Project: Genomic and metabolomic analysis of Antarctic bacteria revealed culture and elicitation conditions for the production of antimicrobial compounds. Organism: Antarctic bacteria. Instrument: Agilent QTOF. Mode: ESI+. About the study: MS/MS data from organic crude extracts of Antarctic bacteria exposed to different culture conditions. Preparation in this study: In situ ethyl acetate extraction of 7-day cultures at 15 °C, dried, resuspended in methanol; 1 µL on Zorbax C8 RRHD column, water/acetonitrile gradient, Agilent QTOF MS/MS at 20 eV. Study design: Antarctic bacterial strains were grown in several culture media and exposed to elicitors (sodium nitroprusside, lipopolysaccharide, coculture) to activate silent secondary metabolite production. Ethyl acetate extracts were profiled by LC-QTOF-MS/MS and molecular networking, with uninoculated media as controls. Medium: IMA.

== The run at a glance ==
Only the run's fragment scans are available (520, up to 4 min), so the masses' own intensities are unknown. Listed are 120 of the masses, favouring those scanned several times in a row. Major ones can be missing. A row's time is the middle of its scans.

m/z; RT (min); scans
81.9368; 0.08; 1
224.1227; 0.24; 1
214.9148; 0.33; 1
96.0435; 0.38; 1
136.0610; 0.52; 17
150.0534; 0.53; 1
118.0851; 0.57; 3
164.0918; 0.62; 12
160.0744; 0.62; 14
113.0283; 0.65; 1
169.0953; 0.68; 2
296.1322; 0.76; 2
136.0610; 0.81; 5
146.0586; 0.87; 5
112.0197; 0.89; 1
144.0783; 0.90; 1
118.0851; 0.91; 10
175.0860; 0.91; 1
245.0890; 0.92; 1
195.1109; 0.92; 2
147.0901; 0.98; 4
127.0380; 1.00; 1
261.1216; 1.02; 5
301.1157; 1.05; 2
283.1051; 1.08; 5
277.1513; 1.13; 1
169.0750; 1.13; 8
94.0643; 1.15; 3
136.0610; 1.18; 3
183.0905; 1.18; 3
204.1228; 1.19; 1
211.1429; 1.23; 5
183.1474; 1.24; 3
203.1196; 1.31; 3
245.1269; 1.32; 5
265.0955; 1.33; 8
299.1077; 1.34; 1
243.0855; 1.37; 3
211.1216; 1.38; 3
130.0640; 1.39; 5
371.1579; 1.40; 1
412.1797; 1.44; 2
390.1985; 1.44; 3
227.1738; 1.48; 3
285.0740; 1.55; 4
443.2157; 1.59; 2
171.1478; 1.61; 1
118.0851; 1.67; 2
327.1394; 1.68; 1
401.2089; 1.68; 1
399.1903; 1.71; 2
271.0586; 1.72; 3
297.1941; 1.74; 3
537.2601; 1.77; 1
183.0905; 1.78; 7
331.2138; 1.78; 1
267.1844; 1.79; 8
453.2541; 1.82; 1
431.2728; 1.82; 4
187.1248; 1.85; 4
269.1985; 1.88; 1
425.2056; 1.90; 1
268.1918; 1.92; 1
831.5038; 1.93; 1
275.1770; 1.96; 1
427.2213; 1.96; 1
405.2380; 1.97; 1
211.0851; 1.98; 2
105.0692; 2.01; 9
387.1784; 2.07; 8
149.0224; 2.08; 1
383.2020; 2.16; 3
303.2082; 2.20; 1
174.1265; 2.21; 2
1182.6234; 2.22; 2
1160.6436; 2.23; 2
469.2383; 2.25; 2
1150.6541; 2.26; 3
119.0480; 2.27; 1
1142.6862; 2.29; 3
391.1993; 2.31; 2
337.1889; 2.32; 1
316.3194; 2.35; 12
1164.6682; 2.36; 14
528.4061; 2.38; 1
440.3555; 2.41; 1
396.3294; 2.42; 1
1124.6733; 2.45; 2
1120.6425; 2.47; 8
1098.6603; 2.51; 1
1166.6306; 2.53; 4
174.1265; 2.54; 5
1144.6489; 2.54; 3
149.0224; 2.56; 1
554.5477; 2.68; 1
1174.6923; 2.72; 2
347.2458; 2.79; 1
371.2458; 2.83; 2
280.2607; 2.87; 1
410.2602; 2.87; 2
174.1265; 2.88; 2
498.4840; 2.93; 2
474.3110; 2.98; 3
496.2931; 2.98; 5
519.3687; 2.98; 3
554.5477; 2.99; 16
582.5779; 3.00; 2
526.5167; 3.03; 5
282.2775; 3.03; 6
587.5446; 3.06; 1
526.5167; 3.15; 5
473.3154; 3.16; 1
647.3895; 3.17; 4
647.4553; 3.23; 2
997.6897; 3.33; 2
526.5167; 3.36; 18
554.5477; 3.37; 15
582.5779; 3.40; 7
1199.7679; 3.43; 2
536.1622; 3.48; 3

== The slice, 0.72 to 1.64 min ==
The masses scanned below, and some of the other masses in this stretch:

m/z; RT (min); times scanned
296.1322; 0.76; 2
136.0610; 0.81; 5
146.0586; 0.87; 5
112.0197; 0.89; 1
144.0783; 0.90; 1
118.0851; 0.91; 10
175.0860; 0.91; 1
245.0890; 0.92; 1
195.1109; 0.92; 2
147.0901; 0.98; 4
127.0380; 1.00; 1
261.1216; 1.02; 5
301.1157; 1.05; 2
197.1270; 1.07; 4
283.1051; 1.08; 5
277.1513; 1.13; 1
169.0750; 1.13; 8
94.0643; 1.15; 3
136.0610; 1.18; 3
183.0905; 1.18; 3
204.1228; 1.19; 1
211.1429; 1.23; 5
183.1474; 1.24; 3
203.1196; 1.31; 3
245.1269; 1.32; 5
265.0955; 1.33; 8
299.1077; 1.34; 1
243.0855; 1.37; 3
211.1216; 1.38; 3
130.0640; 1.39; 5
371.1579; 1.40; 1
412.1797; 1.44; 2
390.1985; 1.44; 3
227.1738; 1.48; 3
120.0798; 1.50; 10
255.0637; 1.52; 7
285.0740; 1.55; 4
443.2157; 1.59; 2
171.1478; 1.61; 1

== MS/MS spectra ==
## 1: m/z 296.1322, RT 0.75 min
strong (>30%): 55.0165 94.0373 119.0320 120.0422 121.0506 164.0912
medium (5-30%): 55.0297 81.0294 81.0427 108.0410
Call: [M+H]+ of C12H17N5O4, probably N6,N6-Dimethyladenosine, CN(C)c1ncnc2c1ncn2C1OC(CO)C(O)C1O. Confidence 0.79.
Peak assignments: 55.0297 C2H3N2+
Candidates for C12H17N5O4 [M+H]+, with the chance of each: 0.79 N6,N6-Dimethyladenosine, CN(C)c1ncnc2c1ncn2C1OC(CO)C(O)C1O; 0.03 CN(C)c1ncc2ncn(C3OC(CO)C(O)C3O)c2n1; 0.18 not listed

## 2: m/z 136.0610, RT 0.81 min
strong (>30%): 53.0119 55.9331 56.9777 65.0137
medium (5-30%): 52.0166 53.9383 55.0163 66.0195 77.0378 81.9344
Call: Composition C5H6N5+; not identified further. Much of the strong signal is not assigned to this ion.

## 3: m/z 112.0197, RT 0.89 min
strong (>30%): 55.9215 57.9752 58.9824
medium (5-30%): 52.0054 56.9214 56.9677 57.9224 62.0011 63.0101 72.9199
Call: Likely inorganic or metal-containing ion. A better scan would help confirm this. Confidence 0.76.

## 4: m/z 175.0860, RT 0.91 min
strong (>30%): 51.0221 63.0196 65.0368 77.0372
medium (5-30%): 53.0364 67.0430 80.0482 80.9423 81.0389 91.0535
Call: Tentative composition C10H11N2O+. Confidence 0.59.
Peak assignments: 51.0221 C4H3+; 65.0368 C5H5+; 77.0372 C6H5+; 80.0482 C5H6N+; 91.0535 C7H7+

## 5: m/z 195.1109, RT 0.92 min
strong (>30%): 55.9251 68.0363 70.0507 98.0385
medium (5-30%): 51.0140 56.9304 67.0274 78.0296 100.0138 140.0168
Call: Tentative composition C10H15N2O2+. A better scan would help confirm this. Much of the strong signal is not assigned to this ion.

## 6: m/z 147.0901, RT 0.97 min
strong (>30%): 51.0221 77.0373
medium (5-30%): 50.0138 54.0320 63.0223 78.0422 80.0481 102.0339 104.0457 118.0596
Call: [M+H]+ of C9H10N2, probably Dimethylbenzimidazole, Cc1cc2nc[nH]c2cc1C. Confidence 0.71.
Peak assignments: 51.0221 C4H3+; 54.0320 C3H4N+; 63.0223 C5H3+; 77.0373 C6H5+ phenyl; 80.0481 C5H6N+; 102.0339 C7H4N+
Candidates for C9H10N2 [M+H]+, with the chance of each: 0.71 Dimethylbenzimidazole, Cc1cc2nc[nH]c2cc1C; 0.29 not listed

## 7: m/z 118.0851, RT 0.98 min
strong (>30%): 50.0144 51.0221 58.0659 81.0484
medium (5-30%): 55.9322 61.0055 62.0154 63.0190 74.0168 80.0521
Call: Tentative composition C5H12NO2+. Confidence 0.67.
Peak assignments: 51.0221 C4H3+; 58.0659 C3H8N+

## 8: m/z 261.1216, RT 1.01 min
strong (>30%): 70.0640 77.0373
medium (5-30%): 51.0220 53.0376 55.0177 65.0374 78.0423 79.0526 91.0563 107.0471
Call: cyclo(tyrosyl-prolyl), O=C1NC(Cc2ccc(O)cc2)C(=O)N2CCCC12 or a close isomer (C14H16N2O3, [M+H]+). Confidence 0.91.
Peak assignments: 51.0220 C4H3+; 53.0376 C4H5+; 55.0177 C3H3O+; 65.0374 C5H5+; 70.0640 C4H8N+; 77.0373 C6H5+; 79.0526 C6H7+

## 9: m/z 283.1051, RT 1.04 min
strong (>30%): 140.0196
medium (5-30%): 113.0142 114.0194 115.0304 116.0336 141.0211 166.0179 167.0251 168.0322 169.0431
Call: Appears at about the same time as scan 8, and the two masses fit one molecule, C14H16N2O3, as [M+H]+ there and [M+Na]+ here. Going by this scan only: Ion C16H15N2O3+, likely [M+H]+ of C16H14N2O3; structure open. A better scan would help confirm this. Confidence 0.87.
Peak assignments: 114.0194 C4H4NO3+

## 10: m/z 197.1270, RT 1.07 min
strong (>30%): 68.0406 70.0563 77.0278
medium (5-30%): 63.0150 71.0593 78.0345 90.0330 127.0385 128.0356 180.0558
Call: Tentative composition C10H17N2O2+. A better scan would help confirm this. Much of the strong signal is not assigned to this ion.

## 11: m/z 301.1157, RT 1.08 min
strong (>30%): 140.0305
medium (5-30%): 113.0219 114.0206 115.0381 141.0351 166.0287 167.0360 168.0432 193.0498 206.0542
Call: Composition C16H17N2O4+; not identified further. A better scan would help confirm this. Much of the strong signal is not assigned to this ion.

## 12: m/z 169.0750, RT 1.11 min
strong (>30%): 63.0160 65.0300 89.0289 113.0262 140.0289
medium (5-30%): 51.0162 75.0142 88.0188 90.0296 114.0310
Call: Composition C11H9N2+; not identified further. A better scan would help confirm this. Much of the strong signal is not assigned to this ion.

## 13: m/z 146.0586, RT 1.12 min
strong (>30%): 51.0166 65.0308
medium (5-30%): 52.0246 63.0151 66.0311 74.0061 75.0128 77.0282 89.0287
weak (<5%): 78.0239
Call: Composition C9H8NO+; not identified further. Much of the strong signal is not assigned to this ion.

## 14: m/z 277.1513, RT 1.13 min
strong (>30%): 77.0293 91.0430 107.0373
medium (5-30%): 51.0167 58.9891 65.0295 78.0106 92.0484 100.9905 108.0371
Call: Composition C15H21N2O3+; not identified further. A better scan would help confirm this. Much of the strong signal is not assigned to this ion.

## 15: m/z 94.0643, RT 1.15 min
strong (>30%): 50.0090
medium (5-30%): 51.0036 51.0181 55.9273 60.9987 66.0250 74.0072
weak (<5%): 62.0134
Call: Tentative composition C6H8N+. A better scan would help confirm this. Much of the strong signal is not assigned to this ion.

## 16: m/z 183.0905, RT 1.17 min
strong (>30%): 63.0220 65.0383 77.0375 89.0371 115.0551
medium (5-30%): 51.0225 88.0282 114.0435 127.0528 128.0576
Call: Tentatively Harman, Cc1nccc2c1[nH]c1ccccc12 (C12H10N2, [M+H]+). Confidence 0.53.
Peak assignments: 51.0225 C4H3+; 63.0220 C5H3+; 65.0383 C5H5+; 77.0375 C6H5+; 89.0371 C7H5+; 115.0551 C9H7+; 127.0528 C10H7+
Candidates for C12H10N2 [M+H]+, with the chance of each: 0.53 Harman, Cc1nccc2c1[nH]c1ccccc12; 0.03 Marinoquinoline A, Cc1nc2ccccc2c2cc[nH]c12; 0.44 not listed

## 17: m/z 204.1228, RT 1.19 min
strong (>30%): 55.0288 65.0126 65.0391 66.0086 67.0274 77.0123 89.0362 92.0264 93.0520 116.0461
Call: Tentative composition C10H14N5+. Confidence 0.79.
Peak assignments: 55.0288 C2H3N2+; 65.0126 C3HN2+; 65.0391 C5H5+; 67.0274 C3H3N2+; 77.0123 C4HN2+
Candidates for C10H13N5 [M+H]+, with the chance of each: 0.13 3-(3-methylbut-2-enyl)-9H-purin-6-imine, CC(C)=CCn1cnc(=N)c2nc[nH]c21; 0.04 6-Amino-7-(3-dimethylallyl)purine, CC(C)=CCn1cnc2ncnc(N)c21; 0.83 not listed

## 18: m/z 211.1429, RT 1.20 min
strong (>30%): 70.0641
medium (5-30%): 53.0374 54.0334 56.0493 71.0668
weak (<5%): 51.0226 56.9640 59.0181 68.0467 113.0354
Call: Tentatively Cyclo(proline-leucine), CC(C)CC1NC(=O)C2CCCN2C1=O or a related isomer (C11H18N2O2, [M+H]+). Confidence 0.50.
Peak assignments: 53.0374 C4H5+; 54.0334 C3H4N+; 56.0493 C3H6N+; 70.0641 C4H8N+

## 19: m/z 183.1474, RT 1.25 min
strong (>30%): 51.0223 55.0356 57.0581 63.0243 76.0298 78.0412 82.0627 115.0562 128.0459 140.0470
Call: Tentative composition C10H19N2O+. A better scan would help confirm this. Much of the strong signal is not assigned to this ion.

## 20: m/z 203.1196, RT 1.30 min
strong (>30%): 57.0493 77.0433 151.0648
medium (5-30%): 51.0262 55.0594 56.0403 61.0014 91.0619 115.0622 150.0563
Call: Not annotated.

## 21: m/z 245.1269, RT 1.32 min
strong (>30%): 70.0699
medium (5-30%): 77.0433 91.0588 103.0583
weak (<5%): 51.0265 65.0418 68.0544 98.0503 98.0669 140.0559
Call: Ion C14H17N2O2+, likely [M+H]+ of C14H16N2O2; structure open. Much of the strong signal is not assigned to this ion.

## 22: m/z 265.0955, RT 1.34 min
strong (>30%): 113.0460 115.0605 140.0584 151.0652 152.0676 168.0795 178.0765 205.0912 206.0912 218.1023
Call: Tentative composition C16H13N2O2+. A better scan would help confirm this. Much of the strong signal is not assigned to this ion.

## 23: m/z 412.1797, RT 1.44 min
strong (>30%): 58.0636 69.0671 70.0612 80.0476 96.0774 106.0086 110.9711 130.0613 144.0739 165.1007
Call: Low-mass fragments fit 58.0636 C3H8N+.

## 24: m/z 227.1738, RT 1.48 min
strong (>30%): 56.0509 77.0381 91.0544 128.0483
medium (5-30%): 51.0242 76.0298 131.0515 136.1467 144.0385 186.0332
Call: Ion C12H23N2O2+, likely [M+H]+ of C12H22N2O2; structure open. A better scan would help confirm this. Confidence 0.71.
Peak assignments: 51.0242 C4H3+; 56.0509 C3H6N+; 77.0381 C6H5+; 91.0544 C7H7+
Candidates for C12H22N2O2 [M+H]+, with the chance of each: 0.31 1-N,2-N-bis(prop-2-enoxy)cyclohexane-1,2-diamine, C=CCONC1CCCCC1NOCC=C; 0.03 1-(2-aminoethylamino)-2-cyclooct-2-yn-1-yloxyethanol, NCCNC(O)COC1C#CCCCCC1; 0.66 not listed

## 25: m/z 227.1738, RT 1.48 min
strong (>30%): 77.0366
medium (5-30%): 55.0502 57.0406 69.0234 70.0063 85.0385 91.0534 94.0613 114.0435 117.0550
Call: Tentative composition C12H23N2O2+. A better scan would help confirm this. Much of the strong signal is not assigned to this ion.

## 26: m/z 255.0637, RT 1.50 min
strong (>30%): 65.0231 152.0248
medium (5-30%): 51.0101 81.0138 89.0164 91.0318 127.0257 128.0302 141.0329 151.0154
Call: Composition C15H11O4+; not identified further. A better scan would help confirm this.

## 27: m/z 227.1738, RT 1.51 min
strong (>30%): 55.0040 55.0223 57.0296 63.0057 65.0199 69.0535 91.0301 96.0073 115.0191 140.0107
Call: Tentative composition C12H23N2O2+. A better scan would help confirm this. Much of the strong signal is not assigned to this ion.

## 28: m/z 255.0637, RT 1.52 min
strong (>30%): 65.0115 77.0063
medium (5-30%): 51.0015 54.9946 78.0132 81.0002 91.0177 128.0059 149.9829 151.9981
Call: Tentative composition C15H11O4+. A better scan would help confirm this. Much of the strong signal is not assigned to this ion.

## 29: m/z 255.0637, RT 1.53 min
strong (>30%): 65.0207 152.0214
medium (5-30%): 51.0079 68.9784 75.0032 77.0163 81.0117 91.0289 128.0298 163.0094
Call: Tentative composition C15H11O4+. A better scan would help confirm this. Much of the strong signal is not assigned to this ion.

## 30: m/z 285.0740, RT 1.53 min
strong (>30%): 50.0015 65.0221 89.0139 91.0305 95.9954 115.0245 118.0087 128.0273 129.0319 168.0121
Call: Composition C16H13O5+; not identified further. A better scan would help confirm this. Much of the strong signal is not assigned to this ion.

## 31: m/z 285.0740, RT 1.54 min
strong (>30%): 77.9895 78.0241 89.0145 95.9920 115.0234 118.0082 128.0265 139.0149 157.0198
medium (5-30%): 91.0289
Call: Composition C16H13O5+; not identified further. A better scan would help confirm this. Much of the strong signal is not assigned to this ion.

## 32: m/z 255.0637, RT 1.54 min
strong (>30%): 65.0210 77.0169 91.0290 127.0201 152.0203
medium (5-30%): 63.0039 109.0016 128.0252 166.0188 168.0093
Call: Tentative composition C15H11O4+. A better scan would help confirm this. Much of the strong signal is not assigned to this ion.

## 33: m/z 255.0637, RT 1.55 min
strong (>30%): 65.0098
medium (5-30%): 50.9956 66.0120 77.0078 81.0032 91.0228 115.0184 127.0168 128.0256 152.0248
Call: Tentative composition C15H11O4+. A better scan would help confirm this. Much of the strong signal is not assigned to this ion.

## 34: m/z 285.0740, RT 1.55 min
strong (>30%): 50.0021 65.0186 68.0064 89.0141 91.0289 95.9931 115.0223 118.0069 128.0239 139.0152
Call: Composition C16H13O5+; not identified further. A better scan would help confirm this. Much of the strong signal is not assigned to this ion.

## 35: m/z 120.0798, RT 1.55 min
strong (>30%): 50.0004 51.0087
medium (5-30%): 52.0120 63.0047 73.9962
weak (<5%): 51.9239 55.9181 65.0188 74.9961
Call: Tentative composition C8H10N+. A better scan would help confirm this. Confidence 0.75.

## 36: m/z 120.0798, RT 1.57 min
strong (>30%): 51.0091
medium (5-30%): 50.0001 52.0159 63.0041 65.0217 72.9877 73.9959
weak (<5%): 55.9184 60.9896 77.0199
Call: Tentative composition C8H10N+. A better scan would help confirm this. Confidence 0.76.

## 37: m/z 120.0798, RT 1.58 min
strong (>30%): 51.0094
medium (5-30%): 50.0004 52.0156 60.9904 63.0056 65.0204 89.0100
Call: Composition C8H10N+; not identified further. A better scan would help confirm this. Confidence 0.97.

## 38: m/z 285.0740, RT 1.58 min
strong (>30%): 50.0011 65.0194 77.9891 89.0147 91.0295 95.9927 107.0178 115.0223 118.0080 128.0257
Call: Tentative composition C16H13O5+. A better scan would help confirm this. Much of the strong signal is not assigned to this ion.

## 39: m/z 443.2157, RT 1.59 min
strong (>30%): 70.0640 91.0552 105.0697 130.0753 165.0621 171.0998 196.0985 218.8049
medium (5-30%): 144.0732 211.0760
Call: Low-mass fragments fit 105.0697 C8H9+, 70.0640 C4H8N+. Commonly read as 70.0640 (proline immonium), though other structures fit.

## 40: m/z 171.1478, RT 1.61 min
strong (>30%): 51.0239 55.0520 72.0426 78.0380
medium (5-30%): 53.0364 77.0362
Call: Tentative composition C9H19N2O+. Much of the strong signal is not assigned to this ion.

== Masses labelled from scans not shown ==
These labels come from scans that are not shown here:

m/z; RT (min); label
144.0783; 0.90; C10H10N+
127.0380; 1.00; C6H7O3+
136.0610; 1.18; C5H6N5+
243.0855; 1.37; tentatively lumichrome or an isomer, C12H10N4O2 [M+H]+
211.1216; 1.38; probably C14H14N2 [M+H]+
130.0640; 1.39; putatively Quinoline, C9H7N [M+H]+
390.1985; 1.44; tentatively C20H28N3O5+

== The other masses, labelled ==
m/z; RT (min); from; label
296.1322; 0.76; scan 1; likely N6,N6-Dimethyladenosine, C12H17N5O4 [M+H]+
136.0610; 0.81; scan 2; probably C5H6N5+ (the spectrum may be mixed)
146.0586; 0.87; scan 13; probably C9H8NO+ (the spectrum may be mixed)
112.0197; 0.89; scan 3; probably an inorganic or metal-containing ion
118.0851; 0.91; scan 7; tentatively C5H12NO2+
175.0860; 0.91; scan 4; tentatively C10H11N2O+
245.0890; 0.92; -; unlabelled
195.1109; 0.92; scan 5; tentatively C10H15N2O2+ (the spectrum may be mixed)
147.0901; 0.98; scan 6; likely Dimethylbenzimidazole, C9H10N2 [M+H]+
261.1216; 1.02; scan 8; cyclo(tyrosyl-prolyl) or an isomer, C14H16N2O3 [M+H]+
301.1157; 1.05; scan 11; probably C16H17N2O4+ (the spectrum may be mixed)
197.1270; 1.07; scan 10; tentatively C10H17N2O2+ (the spectrum may be mixed)
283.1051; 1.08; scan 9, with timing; probably C16H14N2O3 [M+H]+, though it may just be [M+Na]+ of the molecule that gives 261.1216 (cyclo(tyrosyl-prolyl) or an isomer)
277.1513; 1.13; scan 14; probably C15H21N2O3+ (the spectrum may be mixed)
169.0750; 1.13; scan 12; probably C11H9N2+ (the spectrum may be mixed)
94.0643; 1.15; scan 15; tentatively C6H8N+ (the spectrum may be mixed)
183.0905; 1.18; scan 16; tentatively Harman, C12H10N2 [M+H]+
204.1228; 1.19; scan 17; tentatively C10H14N5+
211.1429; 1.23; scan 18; tentatively Cyclo(proline-leucine) or an isomer, C11H18N2O2 [M+H]+
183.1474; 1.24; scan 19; tentatively C10H19N2O+ (the spectrum may be mixed)
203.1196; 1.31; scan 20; unlabelled
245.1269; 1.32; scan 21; probably C14H16N2O2 [M+H]+ (the spectrum may be mixed)
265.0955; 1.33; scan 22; tentatively C16H13N2O2+ (the spectrum may be mixed)
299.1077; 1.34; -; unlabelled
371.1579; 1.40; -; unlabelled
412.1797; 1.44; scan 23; unlabelled
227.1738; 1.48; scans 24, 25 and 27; probably C12H22N2O2 [M+H]+
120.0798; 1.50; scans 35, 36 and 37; tentatively C8H10N+
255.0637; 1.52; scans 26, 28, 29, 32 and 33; probably C15H11O4+
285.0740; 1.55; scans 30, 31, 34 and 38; probably C16H13O5+ (the spectrum may be mixed)
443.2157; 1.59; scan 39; unlabelled
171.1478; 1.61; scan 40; tentatively C9H19N2O+ (the spectrum may be mixed)